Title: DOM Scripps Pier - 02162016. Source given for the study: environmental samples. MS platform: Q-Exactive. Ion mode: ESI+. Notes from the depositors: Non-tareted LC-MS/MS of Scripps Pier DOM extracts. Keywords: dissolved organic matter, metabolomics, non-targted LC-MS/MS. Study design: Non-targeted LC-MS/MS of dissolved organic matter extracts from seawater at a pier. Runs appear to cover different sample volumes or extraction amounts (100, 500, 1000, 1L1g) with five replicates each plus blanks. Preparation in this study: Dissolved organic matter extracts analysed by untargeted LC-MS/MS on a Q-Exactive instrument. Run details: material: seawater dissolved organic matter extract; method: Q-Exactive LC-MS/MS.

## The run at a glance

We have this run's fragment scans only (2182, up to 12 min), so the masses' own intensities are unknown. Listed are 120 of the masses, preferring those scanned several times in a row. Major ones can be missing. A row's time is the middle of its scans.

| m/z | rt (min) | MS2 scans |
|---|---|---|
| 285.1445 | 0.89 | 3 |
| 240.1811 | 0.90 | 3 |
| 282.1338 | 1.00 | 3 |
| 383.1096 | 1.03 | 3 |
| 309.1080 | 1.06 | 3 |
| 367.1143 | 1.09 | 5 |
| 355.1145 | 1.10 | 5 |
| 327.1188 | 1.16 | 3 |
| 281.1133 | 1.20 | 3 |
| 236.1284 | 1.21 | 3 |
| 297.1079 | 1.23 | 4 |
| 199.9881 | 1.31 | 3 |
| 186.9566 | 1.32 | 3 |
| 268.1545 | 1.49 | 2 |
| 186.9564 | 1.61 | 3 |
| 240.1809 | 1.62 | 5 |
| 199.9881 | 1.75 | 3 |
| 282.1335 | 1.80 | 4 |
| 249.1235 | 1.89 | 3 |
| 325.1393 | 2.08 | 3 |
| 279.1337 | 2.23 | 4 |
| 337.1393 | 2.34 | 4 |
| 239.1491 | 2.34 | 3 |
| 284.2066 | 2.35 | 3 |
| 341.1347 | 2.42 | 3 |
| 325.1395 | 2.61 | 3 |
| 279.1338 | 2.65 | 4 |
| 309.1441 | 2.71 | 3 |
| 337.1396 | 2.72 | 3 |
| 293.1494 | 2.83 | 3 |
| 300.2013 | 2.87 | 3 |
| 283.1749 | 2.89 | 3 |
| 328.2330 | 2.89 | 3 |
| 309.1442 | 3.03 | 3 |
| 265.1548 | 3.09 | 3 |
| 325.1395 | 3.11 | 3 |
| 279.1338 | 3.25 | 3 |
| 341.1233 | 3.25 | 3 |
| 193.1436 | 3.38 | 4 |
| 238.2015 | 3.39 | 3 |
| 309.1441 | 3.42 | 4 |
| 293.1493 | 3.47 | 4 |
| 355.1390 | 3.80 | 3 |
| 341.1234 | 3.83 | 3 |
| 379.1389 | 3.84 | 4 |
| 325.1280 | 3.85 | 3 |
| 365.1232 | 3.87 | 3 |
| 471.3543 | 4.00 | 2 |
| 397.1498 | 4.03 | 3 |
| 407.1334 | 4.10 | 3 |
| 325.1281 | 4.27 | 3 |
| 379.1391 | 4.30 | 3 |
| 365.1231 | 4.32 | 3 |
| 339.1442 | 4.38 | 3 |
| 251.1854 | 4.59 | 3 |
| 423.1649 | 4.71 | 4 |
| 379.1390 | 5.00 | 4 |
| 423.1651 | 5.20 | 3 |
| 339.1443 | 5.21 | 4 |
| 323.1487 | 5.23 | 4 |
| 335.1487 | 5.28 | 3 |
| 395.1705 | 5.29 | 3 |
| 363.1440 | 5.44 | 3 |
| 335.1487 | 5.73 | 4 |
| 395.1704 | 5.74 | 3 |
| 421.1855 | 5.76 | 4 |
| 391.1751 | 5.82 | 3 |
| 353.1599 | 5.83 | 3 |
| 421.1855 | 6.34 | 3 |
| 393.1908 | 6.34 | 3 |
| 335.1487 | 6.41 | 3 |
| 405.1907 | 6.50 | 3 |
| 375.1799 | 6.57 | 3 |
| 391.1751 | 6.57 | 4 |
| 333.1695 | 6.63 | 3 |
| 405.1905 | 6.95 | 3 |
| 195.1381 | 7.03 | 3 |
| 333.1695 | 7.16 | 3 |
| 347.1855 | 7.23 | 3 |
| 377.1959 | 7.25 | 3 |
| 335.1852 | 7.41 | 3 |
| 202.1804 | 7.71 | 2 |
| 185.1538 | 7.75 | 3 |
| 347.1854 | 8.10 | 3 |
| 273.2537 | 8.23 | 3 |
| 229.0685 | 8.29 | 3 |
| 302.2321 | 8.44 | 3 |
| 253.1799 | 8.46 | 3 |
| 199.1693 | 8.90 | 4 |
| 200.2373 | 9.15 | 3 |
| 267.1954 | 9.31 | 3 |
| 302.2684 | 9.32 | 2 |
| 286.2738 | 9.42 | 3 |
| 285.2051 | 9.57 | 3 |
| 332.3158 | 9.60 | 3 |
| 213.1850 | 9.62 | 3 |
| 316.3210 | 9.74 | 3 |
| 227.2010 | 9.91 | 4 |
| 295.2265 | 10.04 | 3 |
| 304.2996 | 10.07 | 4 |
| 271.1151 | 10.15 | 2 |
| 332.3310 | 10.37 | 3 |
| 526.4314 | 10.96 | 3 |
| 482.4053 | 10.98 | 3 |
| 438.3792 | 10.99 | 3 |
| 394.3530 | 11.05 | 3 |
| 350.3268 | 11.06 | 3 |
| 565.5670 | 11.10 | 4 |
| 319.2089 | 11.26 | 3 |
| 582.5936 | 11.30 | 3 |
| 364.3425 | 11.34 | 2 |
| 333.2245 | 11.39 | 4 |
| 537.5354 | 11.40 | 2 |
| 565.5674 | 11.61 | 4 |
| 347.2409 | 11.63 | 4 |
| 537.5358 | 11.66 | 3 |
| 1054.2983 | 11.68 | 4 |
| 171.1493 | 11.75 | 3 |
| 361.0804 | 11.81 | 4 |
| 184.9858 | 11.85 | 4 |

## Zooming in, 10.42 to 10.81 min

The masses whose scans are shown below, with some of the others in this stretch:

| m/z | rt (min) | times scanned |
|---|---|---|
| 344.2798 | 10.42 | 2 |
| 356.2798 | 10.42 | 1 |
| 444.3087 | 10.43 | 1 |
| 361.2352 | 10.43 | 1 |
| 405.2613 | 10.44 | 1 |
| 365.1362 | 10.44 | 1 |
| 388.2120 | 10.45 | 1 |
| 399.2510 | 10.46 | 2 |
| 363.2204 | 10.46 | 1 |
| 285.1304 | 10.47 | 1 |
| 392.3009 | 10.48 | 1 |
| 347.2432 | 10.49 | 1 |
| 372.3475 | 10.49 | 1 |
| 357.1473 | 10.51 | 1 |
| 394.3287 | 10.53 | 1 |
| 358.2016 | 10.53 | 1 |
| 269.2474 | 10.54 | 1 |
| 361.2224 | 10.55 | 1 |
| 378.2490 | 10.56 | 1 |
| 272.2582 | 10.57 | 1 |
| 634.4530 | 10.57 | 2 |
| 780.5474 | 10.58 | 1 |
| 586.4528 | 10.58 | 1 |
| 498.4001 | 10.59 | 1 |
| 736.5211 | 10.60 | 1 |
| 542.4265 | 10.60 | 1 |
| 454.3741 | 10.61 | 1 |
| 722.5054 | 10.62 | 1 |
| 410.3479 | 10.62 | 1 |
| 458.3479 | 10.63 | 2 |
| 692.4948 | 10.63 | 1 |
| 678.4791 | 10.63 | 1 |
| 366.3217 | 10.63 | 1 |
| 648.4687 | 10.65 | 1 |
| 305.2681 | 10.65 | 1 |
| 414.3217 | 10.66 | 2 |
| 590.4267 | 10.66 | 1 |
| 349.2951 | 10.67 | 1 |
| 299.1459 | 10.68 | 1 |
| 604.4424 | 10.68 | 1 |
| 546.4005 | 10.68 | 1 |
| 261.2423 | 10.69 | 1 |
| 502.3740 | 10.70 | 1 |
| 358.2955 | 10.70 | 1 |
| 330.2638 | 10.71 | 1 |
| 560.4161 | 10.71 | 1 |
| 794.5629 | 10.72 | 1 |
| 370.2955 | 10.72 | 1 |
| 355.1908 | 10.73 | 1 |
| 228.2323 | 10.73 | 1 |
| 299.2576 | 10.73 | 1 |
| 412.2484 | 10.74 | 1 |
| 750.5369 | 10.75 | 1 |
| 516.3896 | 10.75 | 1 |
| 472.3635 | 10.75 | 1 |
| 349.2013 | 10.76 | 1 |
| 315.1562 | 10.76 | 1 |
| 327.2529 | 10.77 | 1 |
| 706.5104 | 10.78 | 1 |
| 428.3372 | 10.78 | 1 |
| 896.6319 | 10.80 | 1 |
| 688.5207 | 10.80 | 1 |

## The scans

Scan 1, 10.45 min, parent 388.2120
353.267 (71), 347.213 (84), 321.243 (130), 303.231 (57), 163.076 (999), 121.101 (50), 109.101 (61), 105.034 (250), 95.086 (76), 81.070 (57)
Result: Ion formula C22H30NO5+; adduct and structure open. Confidence 1.00.
Peaks: 163.076 C10H11O2+; 121.101 C9H13+; 109.101 C8H13+; 105.034 C7H5O+; 95.086 C7H11+; 81.070 C6H9+

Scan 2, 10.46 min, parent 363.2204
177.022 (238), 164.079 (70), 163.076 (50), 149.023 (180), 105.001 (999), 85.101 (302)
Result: C18H35O5S+; most likely C18H34O5S as [M+H]+. No structure assigned. Confidence 0.95. Class: Carboxylic acids and derivatives.
Possible structures for C18H34O5S [M+H]+ (probability): 0.12 CCCCCCCCCCCCOC(=O)CCS(=O)CCC(=O)O (in silico); 0.88 none of these
Peaks: 177.022 C6H9O4S+ loss of C12H26O; 163.076 C10H11O2+; 105.001 C3H5O2S+; 85.101 C6H13+

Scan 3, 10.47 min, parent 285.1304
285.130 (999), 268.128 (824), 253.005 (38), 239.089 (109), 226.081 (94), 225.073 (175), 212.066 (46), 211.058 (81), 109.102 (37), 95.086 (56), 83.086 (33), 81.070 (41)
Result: C18H21OS+; most likely C18H20OS as [M+H]+. No structure assigned. Confidence 0.76.
Peaks: 285.130 precursor; 268.128 C18H20S+•; 239.089 C16H15S+ loss of C2H6O; 226.081 C15H14S+•; 225.073 C15H13S+ loss of C3H8O; 211.058 C14H11S+ loss of C4H10O; 109.102 C8H13+ loss of C10H8OS; 95.086 C7H11+ loss of C11H10OS; 83.086 C6H11+; 81.070 C6H9+

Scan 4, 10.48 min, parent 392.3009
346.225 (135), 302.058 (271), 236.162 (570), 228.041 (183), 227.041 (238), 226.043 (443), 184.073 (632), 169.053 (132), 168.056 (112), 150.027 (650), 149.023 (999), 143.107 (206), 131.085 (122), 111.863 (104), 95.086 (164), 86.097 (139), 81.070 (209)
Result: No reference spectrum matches. No confident formula. By mass alone: 168.056 C10H6N3+, 143.107 C8H15O2+, 131.085 C10H11+, 95.086 C7H11+, 86.097 C5H12N+, 81.070 C6H9+.

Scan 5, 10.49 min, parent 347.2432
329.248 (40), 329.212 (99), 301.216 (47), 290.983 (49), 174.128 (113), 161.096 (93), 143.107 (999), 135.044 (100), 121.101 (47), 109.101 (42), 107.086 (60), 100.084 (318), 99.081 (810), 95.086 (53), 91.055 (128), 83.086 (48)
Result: C18H35O6+; most likely C18H34O6 as [M+H]+. No structure assigned. Confidence 0.93.
Possible structures for C18H34O6 [M+H]+ (probability): 0.29 2-[2-(2-hexanoyloxyethoxy)ethoxy]ethyl hexanoate, CCCCCC(=O)OCCOCCOCCOC(=O)CCCCC; 0.71 none of these
Peaks: 161.096 C11H13O+; 143.107 C8H15O2+; 135.044 C8H7O2+; 121.101 C9H13+; 109.101 C8H13+; 107.086 C8H11+; 99.081 C6H11O+; 95.086 C7H11+; 91.055 C7H7+; 83.086 C6H11+

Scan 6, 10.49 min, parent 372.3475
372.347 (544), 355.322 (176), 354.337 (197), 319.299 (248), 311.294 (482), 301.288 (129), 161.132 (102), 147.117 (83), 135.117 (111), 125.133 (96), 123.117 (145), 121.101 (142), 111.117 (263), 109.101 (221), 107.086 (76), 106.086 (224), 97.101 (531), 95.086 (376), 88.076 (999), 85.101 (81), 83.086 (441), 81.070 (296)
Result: Ion formula C22H46NO3+; adduct and structure open. Confidence 0.99.
Peaks: 372.347 precursor; 355.322 C22H43O3+ loss of NH3; 354.337 C22H44NO2+ loss of H2O; 319.299 C22H39O+ loss of 2 H2O + NH3; 311.294 C20H39O2+ loss of C2H7NO; 161.132 C12H17+; 147.117 C11H15+; 135.117 C10H15+; 125.133 C9H17+; 123.117 C9H15+; 121.101 C9H13+; 111.117 C8H15+; 109.101 C8H13+; 107.086 C8H11+; 97.101 C7H13+; 95.086 C7H11+; 85.101 C6H13+; 83.086 C6H11+; 81.070 C6H9+

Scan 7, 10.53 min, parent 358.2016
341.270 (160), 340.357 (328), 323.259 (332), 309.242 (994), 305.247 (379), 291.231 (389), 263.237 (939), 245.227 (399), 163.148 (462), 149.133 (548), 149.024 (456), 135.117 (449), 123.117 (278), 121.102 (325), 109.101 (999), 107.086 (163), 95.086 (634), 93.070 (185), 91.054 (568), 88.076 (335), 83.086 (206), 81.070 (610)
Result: Ion formula C21H28NO4+; adduct and structure open. Confidence 0.97.
Peaks: 163.148 C12H19+ loss of C9H9NO4; 149.133 C11H17+; 149.024 C8H5O3+; 135.117 C10H15+; 123.117 C9H15+; 121.102 C9H13+; 109.101 C8H13+; 107.086 C8H11+; 95.086 C7H11+; 93.070 C7H9+; 91.054 C7H7+; 83.086 C6H11+; 81.070 C6H9+

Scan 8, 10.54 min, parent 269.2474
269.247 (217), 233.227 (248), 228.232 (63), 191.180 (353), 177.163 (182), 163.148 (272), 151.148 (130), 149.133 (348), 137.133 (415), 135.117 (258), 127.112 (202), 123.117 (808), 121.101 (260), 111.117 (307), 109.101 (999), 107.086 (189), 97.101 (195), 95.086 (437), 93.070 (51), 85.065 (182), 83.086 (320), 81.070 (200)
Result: C17H33O2+; most likely C17H32O2 as [M+H]+. No structure assigned. Confidence 0.83.
Peaks: 269.247 precursor; 233.227 C17H29+ loss of 2 H2O; 191.180 C14H23+; 151.148 C11H19+ loss of C6H14O2; 137.133 C10H17+ loss of C7H16O2; 135.117 C10H15+; 127.112 C8H15O+ loss of C9H18O; 123.117 C9H15+ loss of C8H18O2; 121.101 C9H13+; 111.117 C8H15+ loss of C9H18O2; 109.101 C8H13+ loss of C9H20O2; 107.086 C8H11+; 97.101 C7H13+ loss of C10H20O2; 95.086 C7H11+ loss of C10H22O2; 93.070 C7H9+; 85.065 C5H9O+ loss of C12H24O; 83.086 C6H11+ loss of C11H22O2; 81.070 C6H9+ loss of C11H24O2

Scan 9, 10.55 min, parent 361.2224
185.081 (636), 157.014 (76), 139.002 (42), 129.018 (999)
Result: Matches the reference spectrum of Tributyl citrate. Formula C18H32O7, ion [M+H]+, structure CCCCOC(=O)CC(O)(CC(=O)OCCCC)C(=O)OCCCC. Class: Carboxylic acids and derivatives.
Peaks: 185.081 C9H13O4+ loss of C9H20O3; 157.014 C6H5O5+; 129.018 C5H5O4+

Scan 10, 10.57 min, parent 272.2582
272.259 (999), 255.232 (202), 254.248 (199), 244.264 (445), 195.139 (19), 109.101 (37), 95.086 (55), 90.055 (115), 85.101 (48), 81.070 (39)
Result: A weak lead: NAE 14:0, C16H33NO2, [M+H]+. Confidence 0.54.
Peaks: 272.259 precursor; 255.232 C16H31O2+ loss of NH3; 254.248 C16H32NO+ loss of H2O; 244.264 C15H34NO+ loss of CO; 109.101 C8H13+; 95.086 C7H11+; 90.055 C3H8NO2+ loss of C13H26; 85.101 C6H13+ loss of C10H21NO2; 81.070 C6H9+

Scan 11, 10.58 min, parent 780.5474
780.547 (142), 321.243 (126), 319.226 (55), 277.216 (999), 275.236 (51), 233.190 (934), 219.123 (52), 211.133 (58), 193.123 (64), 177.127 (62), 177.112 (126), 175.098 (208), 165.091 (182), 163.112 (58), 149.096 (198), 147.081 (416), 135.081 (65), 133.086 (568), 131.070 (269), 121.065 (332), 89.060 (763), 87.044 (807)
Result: C40H78NO13+; most likely C40H74O13 as [M+NH4]+. No structure assigned. Confidence 0.91.
Peaks: 780.547 precursor; 321.243 C20H33O3+; 319.226 C20H31O3+; 277.216 C18H29O2+; 275.236 C19H31O+; 233.190 C16H25O+; 219.123 C10H19O5+; 211.133 C12H19O3+; 193.123 C12H17O2+; 177.127 C12H17O+; 177.112 C8H17O4+; 175.098 C8H15O4+; 165.091 C10H13O2+; 163.112 C11H15O+; 149.096 C10H13O+; 147.081 C10H11O+; 135.081 C9H11O+; 133.086 C6H13O3+; 131.070 C6H11O3+; 121.065 C8H9O+; 89.060 C4H9O2+; 87.044 C4H7O2+

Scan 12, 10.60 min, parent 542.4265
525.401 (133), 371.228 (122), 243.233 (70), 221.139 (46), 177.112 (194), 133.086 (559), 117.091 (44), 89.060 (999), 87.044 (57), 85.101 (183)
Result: Level 3: related to the [M+NH4]+ ion of Polidocanol, CCCCCCCCCCCCOCCOCCOCCOCCOCCOCCOCCOCCOCCO, with -C3H6O (-58.0419 Da). (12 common, 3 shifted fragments) So [M+NH4]+ of C27H56O9. The scaffold is a hypothesis.
Peaks: 525.401 C27H57O9+ loss of NH3; 371.228 C16H35O9+ loss of C11H25N; 243.233 C15H31O2+; 221.139 C10H21O5+; 177.112 C8H17O4+; 133.086 C6H13O3+; 117.091 C6H13O2+; 89.060 C4H9O2+; 87.044 C4H7O2+; 85.101 C6H13+

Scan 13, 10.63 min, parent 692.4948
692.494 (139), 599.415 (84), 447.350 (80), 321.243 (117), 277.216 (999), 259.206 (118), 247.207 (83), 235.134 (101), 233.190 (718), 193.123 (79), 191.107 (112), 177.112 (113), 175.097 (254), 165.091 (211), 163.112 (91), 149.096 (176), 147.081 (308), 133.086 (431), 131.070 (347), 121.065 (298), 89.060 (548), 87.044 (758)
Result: C36H70NO11+; most likely C36H66O11 as [M+NH4]+. No structure assigned. Confidence 0.91.
Possible structures for C36H66O11 [M+NH4]+ (probability): 0.10 CCCCCCCCCc1ccc(OCCOCCOCCOCCOCCOCCOCCOCCOCCOCCOC)cc1; 0.90 none of these
Peaks: 692.494 precursor; 599.415 C33H59O9+; 321.243 C20H33O3+; 277.216 C18H29O2+; 259.206 C18H27O+; 247.207 C17H27O+; 235.134 C14H19O3+; 233.190 C16H25O+; 193.123 C12H17O2+; 191.107 C12H15O2+; 177.112 C8H17O4+; 175.097 C8H15O4+; 165.091 C10H13O2+; 163.112 C11H15O+; 149.096 C10H13O+; 147.081 C10H11O+; 133.086 C6H13O3+; 131.070 C6H11O3+; 121.065 C8H9O+; 89.060 C4H9O2+; 87.044 C4H7O2+

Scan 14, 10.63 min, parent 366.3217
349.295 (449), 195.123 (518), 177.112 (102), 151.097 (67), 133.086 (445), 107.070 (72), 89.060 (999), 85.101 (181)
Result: C19H44NO5+; most likely C19H40O5 as [M+NH4]+. No structure assigned. Confidence 0.99. Class: Organooxygen compounds.
Possible structures for C19H40O5 [M+NH4]+ (probability): 0.49 2-[2-[2-(2-undecoxyethoxy)ethoxy]ethoxy]ethanol, CCCCCCCCCCCOCCOCCOCCOCCO; 0.51 none of these
Peaks: 349.295 C19H41O5+ loss of NH3; 195.123 C8H19O5+ loss of C11H25N; 151.097 C6H15O4+; 107.070 C4H11O3+; 85.101 C6H13+

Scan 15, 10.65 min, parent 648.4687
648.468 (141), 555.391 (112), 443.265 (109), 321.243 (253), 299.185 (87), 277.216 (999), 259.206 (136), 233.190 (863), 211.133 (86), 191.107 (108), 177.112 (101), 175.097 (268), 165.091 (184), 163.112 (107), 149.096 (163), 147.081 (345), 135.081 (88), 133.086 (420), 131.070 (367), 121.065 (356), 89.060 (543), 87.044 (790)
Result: C34H66NO10+; most likely C34H62O10 as [M+NH4]+. No structure assigned. Confidence 0.92.
Peaks: 648.468 precursor; 555.391 C31H55O8+; 321.243 C20H33O3+; 299.185 C16H27O5+; 277.216 C18H29O2+; 259.206 C18H27O+; 233.190 C16H25O+; 211.133 C12H19O3+; 191.107 C12H15O2+; 175.097 C8H15O4+; 165.091 C10H13O2+; 163.112 C11H15O+; 149.096 C10H13O+; 147.081 C10H11O+; 135.081 C9H11O+; 131.070 C6H11O3+; 121.065 C8H9O+; 87.044 C4H7O2+

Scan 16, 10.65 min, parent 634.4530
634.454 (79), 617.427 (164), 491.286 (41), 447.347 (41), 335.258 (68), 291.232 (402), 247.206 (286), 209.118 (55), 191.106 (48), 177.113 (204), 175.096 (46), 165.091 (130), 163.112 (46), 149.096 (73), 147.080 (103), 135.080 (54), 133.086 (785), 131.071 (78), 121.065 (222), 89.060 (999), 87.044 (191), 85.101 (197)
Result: [M+NH4]+, C33H60O10, CCCCCCCCCc1ccc(OCCOCCOCCOCCOCCOCCOCCOCCOCCO)cc1, Nonoxynol-9 [level 2]. (Benzenoids > Phenol ethers).
Peaks: 634.454 precursor; 617.427 C33H61O10+ loss of NH3; 491.286 C24H43O10+ (piece *c1ccc(OCCOCCOCCOCCOCCOCCOCCOCCOCCO)cc1); 335.258 C21H35O3+ (piece *CCOCCOCCOc1ccc(CCCCCCCCC)cc1); 291.232 C19H31O2+ (piece *CCOCCOc1ccc(CCCCCCCCC)cc1); 247.206 C17H27O+ (piece *CCOc1ccc(CCCCCCCCC)cc1); 209.118 C12H17O3+; 191.106 C12H15O2+; 177.113 C8H17O4+ (piece *CCOCCOCCOCCO); 175.096 C8H15O4+; 165.091 C10H13O2+; 163.112 C11H15O+; 149.096 C10H13O+; 147.080 C10H11O+; 135.080 C9H11O+; 133.086 C6H13O3+ (piece *CCOCCOCCO); 131.071 C6H11O3+; 121.065 C8H9O+; 89.060 C4H9O2+ (piece *CCOCCO); 87.044 C4H7O2+; 85.101 C6H13+ (piece *CCCCCC)

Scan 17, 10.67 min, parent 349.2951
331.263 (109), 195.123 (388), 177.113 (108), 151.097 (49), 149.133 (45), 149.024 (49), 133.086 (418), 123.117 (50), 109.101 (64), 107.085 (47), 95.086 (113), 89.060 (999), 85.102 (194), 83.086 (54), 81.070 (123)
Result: Elutes with scan 14, and together they fit one molecule, C19H40O5, as [M+NH4]+ there and [M+H]+ here. [M+H]+ of C19H40O5; a weak lead is 2-[2-[2-(2-undecoxyethoxy)ethoxy]ethoxy]ethanol, CCCCCCCCCCCOCCOCCOCCOCCO or something close to it. Confidence 0.54. Class: Organooxygen compounds.
Peaks: 195.123 C8H19O5+ loss of C11H22; 151.097 C6H15O4+ loss of C13H26O; 149.133 C11H17+; 123.117 C9H15+; 109.101 C8H13+; 107.085 C8H11+; 95.086 C7H11+; 85.102 C6H13+; 83.086 C6H11+; 81.070 C6H9+

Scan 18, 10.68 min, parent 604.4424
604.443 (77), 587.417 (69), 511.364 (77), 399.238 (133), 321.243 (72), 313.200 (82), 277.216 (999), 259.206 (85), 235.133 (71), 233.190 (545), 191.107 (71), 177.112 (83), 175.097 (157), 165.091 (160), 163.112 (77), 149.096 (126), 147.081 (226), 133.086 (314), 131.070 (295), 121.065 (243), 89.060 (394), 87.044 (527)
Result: C32H62NO9+; most likely C32H58O9 as [M+NH4]+. No structure assigned. Confidence 0.99.
Peaks: 604.443 precursor; 587.417 C32H59O9+ loss of NH3; 511.364 C29H51O7+; 321.243 C20H33O3+; 313.200 C17H29O5+; 277.216 C18H29O2+; 259.206 C18H27O+; 235.133 C14H19O3+; 233.190 C16H25O+; 191.107 C12H15O2+; 175.097 C8H15O4+; 165.091 C10H13O2+; 163.112 C11H15O+; 149.096 C10H13O+; 147.081 C10H11O+; 131.070 C6H11O3+; 121.065 C8H9O+; 87.044 C4H7O2+

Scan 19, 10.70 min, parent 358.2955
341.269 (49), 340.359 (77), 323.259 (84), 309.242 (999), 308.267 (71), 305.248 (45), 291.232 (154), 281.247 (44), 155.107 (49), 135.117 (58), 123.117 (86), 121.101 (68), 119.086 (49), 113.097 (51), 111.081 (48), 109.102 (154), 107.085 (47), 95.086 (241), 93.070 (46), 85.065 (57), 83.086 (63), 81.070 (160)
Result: Ion formula C20H40NO4+; adduct and structure open. Confidence 1.00.
Peaks: 341.269 C20H37O4+ loss of NH3; 323.259 C20H35O3+ loss of H2O + NH3; 309.242 C19H33O3+; 305.248 C20H33O2+ loss of 2 H2O + NH3; 291.232 C19H31O2+; 281.247 C18H33O2+ loss of C2H7NO2; 155.107 C9H15O2+; 135.117 C10H15+; 123.117 C9H15+; 121.101 C9H13+; 119.086 C9H11+; 113.097 C7H13O+; 111.081 C7H11O+; 109.102 C8H13+; 107.085 C8H11+; 95.086 C7H11+; 93.070 C7H9+; 85.065 C5H9O+; 83.086 C6H11+; 81.070 C6H9+

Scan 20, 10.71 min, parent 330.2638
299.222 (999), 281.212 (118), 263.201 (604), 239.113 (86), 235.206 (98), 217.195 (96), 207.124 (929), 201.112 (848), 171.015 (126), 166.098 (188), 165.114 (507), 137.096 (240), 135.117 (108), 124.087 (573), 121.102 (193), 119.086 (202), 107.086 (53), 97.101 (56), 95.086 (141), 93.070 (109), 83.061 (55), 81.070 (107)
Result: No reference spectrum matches. No confident formula. Precursor loses CH5N to 299.222. By mass alone: 165.114 C8H13N4+, 124.087 C6H10N3+, 121.102 C9H13+, 119.086 C9H11+, 107.086 C8H11+, 97.101 C7H13+, 95.086 C7H11+, 93.070 C7H9+, 83.061 C4H7N2+, 81.070 C6H9+.

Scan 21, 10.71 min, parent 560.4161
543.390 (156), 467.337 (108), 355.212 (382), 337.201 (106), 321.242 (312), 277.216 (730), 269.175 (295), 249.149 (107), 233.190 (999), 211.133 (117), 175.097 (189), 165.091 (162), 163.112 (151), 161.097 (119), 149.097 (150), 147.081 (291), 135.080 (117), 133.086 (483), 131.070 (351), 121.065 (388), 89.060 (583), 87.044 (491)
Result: Ion formula C30H58NO8+; adduct and structure open. Confidence 0.99.
Peaks: 543.390 C30H55O8+ loss of NH3; 467.337 C27H47O6+; 277.216 C18H29O2+; 269.175 C15H25O4+; 249.149 C15H21O3+; 233.190 C16H25O+; 211.133 C12H19O3+; 175.097 C8H15O4+; 165.091 C10H13O2+; 163.112 C11H15O+; 161.097 C11H13O+; 149.097 C10H13O+; 147.081 C10H11O+; 135.080 C9H11O+; 131.070 C6H11O3+; 121.065 C8H9O+; 87.044 C4H7O2+

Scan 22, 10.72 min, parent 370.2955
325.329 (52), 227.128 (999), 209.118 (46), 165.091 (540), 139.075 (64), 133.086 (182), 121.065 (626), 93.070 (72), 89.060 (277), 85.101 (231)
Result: C21H40NO4+; most likely C21H36O4 as [M+NH4]+. No structure assigned. Confidence 0.99. Class: Phenol ethers.
Possible structures for C21H36O4 [M+NH4]+ (probability): 0.29 CCCCCCC(C)(C)c1ccc(OCCOCCOCCO)cc1; 0.71 none of these
Peaks: 227.128 C12H19O4+ loss of C9H21N; 165.091 C10H13O2+; 139.075 C8H11O2+; 121.065 C8H9O+; 93.070 C7H9+; 85.101 C6H13+

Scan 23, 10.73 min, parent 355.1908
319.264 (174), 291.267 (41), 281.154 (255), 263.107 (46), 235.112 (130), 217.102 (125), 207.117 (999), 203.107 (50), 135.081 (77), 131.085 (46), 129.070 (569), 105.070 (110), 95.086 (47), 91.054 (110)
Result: C22H27O4+; most likely C22H26O4 as [M+H]+. No structure assigned. Confidence 0.98.
Possible structures for C22H26O4 [M+H]+ (probability): 0.10 CCOC(=O)C(CCC(C(=O)OCC)c1ccccc1)c1ccccc1 (in silico); 0.90 none of these
Peaks: 281.154 C19H21O2+ loss of C3H6O2; 235.112 C17H15O+ loss of C5H12O3; 207.117 C16H15+ loss of C6H12O4; 203.107 C13H15O2+ loss of C9H12O2; 135.081 C9H11O+; 131.085 C10H11+; 129.070 C10H9+; 105.070 C8H9+; 95.086 C7H11+; 91.054 C7H7+

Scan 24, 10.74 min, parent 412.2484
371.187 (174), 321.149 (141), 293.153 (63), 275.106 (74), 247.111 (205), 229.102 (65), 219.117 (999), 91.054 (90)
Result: C25H34NO4+; most likely C25H30O4 as [M+NH4]+. No structure assigned. Confidence 0.84.
Peaks: 219.117 C17H15+ loss of C8H19NO4; 91.054 C7H7+

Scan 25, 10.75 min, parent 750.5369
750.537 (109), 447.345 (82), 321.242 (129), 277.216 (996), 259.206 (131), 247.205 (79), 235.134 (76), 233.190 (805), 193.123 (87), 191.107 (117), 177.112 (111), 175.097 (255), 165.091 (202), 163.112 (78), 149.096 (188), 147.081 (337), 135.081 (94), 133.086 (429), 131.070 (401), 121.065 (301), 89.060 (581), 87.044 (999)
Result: C39H76NO12+; most likely C39H72O12 as [M+NH4]+. No structure assigned. Confidence 0.97.
Peaks: 750.537 precursor; 321.242 C20H33O3+; 277.216 C18H29O2+; 259.206 C18H27O+; 247.205 C17H27O+; 235.134 C14H19O3+; 233.190 C16H25O+; 193.123 C12H17O2+; 191.107 C12H15O2+; 177.112 C8H17O4+; 175.097 C8H15O4+; 165.091 C10H13O2+; 163.112 C11H15O+; 149.096 C10H13O+; 147.081 C10H11O+; 135.081 C9H11O+; 133.086 C6H13O3+; 131.070 C6H11O3+; 121.065 C8H9O+; 89.060 C4H9O2+; 87.044 C4H7O2+

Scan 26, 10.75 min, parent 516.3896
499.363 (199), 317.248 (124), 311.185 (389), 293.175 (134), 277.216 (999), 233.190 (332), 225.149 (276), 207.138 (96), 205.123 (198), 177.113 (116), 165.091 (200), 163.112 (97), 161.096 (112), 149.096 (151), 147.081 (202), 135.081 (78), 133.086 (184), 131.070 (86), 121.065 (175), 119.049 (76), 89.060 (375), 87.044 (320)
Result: C28H54NO7+; most likely C28H50O7 as [M+NH4]+. No structure assigned. Confidence 0.88.
Possible structures for C28H50O7 [M+NH4]+ (probability): 0.07 CCOCCOCCOCCOCCOCCOCCOc1ccc(C(C)(C)CC(C)(C)C)cc1 (in silico); 0.04 CCCCCCCCCCc1ccc(OCCOCCOCCOCCOCCOCCO)cc1; 0.89 none of these
Peaks: 499.363 C28H51O7+ loss of NH3; 277.216 C18H29O2+; 233.190 C16H25O+; 225.149 C13H21O3+; 207.138 C13H19O2+; 205.123 C13H17O2+; 165.091 C10H13O2+; 163.112 C11H15O+; 161.096 C11H13O+; 149.096 C10H13O+; 147.081 C10H11O+; 135.081 C9H11O+; 131.070 C6H11O3+; 121.065 C8H9O+; 119.049 C8H7O+; 87.044 C4H7O2+

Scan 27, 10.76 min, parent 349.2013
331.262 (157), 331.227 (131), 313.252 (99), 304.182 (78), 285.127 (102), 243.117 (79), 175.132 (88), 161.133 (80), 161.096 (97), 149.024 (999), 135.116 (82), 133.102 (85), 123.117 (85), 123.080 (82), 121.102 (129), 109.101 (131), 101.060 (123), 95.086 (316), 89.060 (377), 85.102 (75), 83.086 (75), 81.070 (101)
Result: C20H29O5+; most likely C20H28O5 as [M+H]+. No structure assigned. Confidence 0.87.
Peaks: 161.133 C12H17+ loss of C8H12O5; 161.096 C11H13O+ loss of C9H16O4; 149.024 C8H5O3+; 135.116 C10H15+; 133.102 C10H13+; 123.117 C9H15+; 123.080 C8H11O+; 121.102 C9H13+; 109.101 C8H13+; 101.060 C5H9O2+; 95.086 C7H11+; 85.102 C6H13+; 83.086 C6H11+; 81.070 C6H9+

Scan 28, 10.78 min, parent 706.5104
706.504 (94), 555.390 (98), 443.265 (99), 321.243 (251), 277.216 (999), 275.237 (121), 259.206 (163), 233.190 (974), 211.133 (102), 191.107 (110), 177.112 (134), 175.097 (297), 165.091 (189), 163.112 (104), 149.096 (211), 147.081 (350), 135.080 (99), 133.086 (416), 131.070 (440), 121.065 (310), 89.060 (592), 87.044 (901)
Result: C37H72NO11+; most likely C37H68O11 as [M+NH4]+. No structure assigned. Confidence 0.93.
Peaks: 706.504 precursor; 321.243 C20H33O3+; 277.216 C18H29O2+; 275.237 C19H31O+; 259.206 C18H27O+; 233.190 C16H25O+; 211.133 C12H19O3+; 191.107 C12H15O2+; 175.097 C8H15O4+; 165.091 C10H13O2+; 163.112 C11H15O+; 149.096 C10H13O+; 147.081 C10H11O+; 135.080 C9H11O+; 131.070 C6H11O3+; 121.065 C8H9O+; 87.044 C4H7O2+

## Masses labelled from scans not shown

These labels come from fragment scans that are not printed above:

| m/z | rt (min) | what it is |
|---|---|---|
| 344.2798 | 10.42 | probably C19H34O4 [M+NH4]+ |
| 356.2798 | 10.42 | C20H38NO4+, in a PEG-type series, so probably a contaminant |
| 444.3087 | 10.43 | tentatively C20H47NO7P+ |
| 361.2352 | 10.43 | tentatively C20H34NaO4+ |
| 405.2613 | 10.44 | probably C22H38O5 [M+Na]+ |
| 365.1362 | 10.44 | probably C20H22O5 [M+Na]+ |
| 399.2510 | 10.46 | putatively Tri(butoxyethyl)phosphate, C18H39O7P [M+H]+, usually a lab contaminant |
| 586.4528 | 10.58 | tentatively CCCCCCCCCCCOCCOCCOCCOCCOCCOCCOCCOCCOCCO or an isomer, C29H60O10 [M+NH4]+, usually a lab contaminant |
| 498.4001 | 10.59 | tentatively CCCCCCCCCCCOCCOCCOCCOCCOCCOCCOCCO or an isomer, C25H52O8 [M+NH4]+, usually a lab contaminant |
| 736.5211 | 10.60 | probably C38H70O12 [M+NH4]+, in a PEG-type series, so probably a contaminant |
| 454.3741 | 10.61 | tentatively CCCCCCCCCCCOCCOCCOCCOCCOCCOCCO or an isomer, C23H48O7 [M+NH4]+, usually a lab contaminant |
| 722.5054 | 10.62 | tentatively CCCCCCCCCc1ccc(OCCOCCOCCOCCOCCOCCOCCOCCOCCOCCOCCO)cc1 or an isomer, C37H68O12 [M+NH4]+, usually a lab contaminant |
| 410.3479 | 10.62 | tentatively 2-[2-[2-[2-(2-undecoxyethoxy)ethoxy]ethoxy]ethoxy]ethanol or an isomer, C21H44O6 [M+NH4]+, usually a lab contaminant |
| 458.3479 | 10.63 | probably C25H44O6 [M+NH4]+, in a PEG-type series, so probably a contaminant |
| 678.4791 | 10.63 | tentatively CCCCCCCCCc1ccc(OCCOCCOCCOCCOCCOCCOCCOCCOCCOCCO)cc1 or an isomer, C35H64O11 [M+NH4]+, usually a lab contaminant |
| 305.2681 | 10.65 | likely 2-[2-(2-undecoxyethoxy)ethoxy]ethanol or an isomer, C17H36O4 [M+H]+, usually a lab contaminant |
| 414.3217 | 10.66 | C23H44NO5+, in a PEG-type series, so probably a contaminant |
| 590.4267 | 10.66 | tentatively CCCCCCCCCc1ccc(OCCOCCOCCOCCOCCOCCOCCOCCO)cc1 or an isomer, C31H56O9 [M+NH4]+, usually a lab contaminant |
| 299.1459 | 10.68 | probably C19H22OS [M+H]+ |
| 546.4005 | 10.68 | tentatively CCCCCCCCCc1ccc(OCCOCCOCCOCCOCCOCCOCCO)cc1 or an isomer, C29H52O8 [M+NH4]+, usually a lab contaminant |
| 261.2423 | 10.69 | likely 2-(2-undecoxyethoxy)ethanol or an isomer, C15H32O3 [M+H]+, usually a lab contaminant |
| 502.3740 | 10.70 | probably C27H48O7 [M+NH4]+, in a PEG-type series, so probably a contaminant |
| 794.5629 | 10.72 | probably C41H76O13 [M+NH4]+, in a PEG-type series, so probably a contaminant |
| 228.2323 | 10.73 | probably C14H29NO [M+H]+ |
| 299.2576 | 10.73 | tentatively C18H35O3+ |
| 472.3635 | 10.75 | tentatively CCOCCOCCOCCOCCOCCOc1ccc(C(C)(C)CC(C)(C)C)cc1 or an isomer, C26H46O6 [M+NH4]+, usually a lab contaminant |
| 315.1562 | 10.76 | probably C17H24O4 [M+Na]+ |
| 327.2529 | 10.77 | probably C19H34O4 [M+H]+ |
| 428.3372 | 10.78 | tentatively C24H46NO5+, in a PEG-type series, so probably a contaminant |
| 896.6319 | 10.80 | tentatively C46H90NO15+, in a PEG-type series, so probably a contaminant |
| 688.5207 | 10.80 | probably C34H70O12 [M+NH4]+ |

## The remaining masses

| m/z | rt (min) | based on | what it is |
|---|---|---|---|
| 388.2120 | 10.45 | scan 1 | C22H30NO5+ |
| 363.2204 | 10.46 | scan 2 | probably C18H34O5S [M+H]+ |
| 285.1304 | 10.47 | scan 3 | probably C18H20OS [M+H]+ |
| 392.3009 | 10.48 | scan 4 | no label |
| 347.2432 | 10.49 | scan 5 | probably C18H34O6 [M+H]+ |
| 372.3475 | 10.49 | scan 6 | C22H46NO3+ |
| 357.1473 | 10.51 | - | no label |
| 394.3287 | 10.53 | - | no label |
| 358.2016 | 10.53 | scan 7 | C21H28NO4+ |
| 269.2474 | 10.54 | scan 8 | probably C17H32O2 [M+H]+ |
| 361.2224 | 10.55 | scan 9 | putatively Tributyl citrate, C18H32O7 [M+H]+, usually a lab contaminant |
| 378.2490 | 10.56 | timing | probably [M+NH4]+ of the molecule that gives 361.2224 (putatively Tributyl citrate), usually a lab contaminant |
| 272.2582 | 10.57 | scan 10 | tentatively NAE 14:0, C16H33NO2 [M+H]+ |
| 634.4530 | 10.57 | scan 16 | putatively Nonoxynol-9, C33H60O10 [M+NH4]+, usually a lab contaminant |
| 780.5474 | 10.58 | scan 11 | probably C40H74O13 [M+NH4]+, in a PEG-type series, so probably a contaminant |
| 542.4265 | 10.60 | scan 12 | probably C27H56O9 [M+NH4]+, in a PEG-type series, so probably a contaminant |
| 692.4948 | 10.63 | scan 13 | probably C36H66O11 [M+NH4]+, in a PEG-type series, so probably a contaminant |
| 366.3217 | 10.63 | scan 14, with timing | probably [M+NH4]+ of the molecule that gives 349.2951 (C19H40O5), usually a lab contaminant |
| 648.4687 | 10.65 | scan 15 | probably C34H62O10 [M+NH4]+, in a PEG-type series, so probably a contaminant |
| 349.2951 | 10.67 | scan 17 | tentatively 2-[2-[2-(2-undecoxyethoxy)ethoxy]ethoxy]ethanol or an isomer, C19H40O5 [M+H]+, usually a lab contaminant |
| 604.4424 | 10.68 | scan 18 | probably C32H58O9 [M+NH4]+, in a PEG-type series, so probably a contaminant |
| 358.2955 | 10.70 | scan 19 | C20H40NO4+ |
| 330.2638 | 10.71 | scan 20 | no label |
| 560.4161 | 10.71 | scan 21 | C30H58NO8+, in a PEG-type series, so probably a contaminant |
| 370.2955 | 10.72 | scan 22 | probably C21H36O4 [M+NH4]+, in a PEG-type series, so probably a contaminant |
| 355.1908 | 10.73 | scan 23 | probably C22H26O4 [M+H]+ |
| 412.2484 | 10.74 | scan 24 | probably C25H30O4 [M+NH4]+ |
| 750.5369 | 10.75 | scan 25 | probably C39H72O12 [M+NH4]+, in a PEG-type series, so probably a contaminant |
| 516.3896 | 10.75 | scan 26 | probably C28H50O7 [M+NH4]+, in a PEG-type series, so probably a contaminant |
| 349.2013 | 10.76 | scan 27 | probably C20H28O5 [M+H]+ |
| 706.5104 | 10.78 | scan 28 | probably C37H68O11 [M+NH4]+, in a PEG-type series, so probably a contaminant |

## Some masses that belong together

- At 10.55 min, 2 masses probably come from one molecule, putatively Tributyl citrate (C18H32O7), usually a lab contaminant: 361.2224 [M+H]+ and 378.2490 [M+NH4]+.
- At 10.67 min, 2 masses probably come from one molecule, tentatively 2-[2-[2-(2-undecoxyethoxy)ethoxy]ethoxy]ethanol or an isomer (C19H40O5), usually a lab contaminant: 349.2951 [M+H]+ and 366.3217 [M+NH4]+.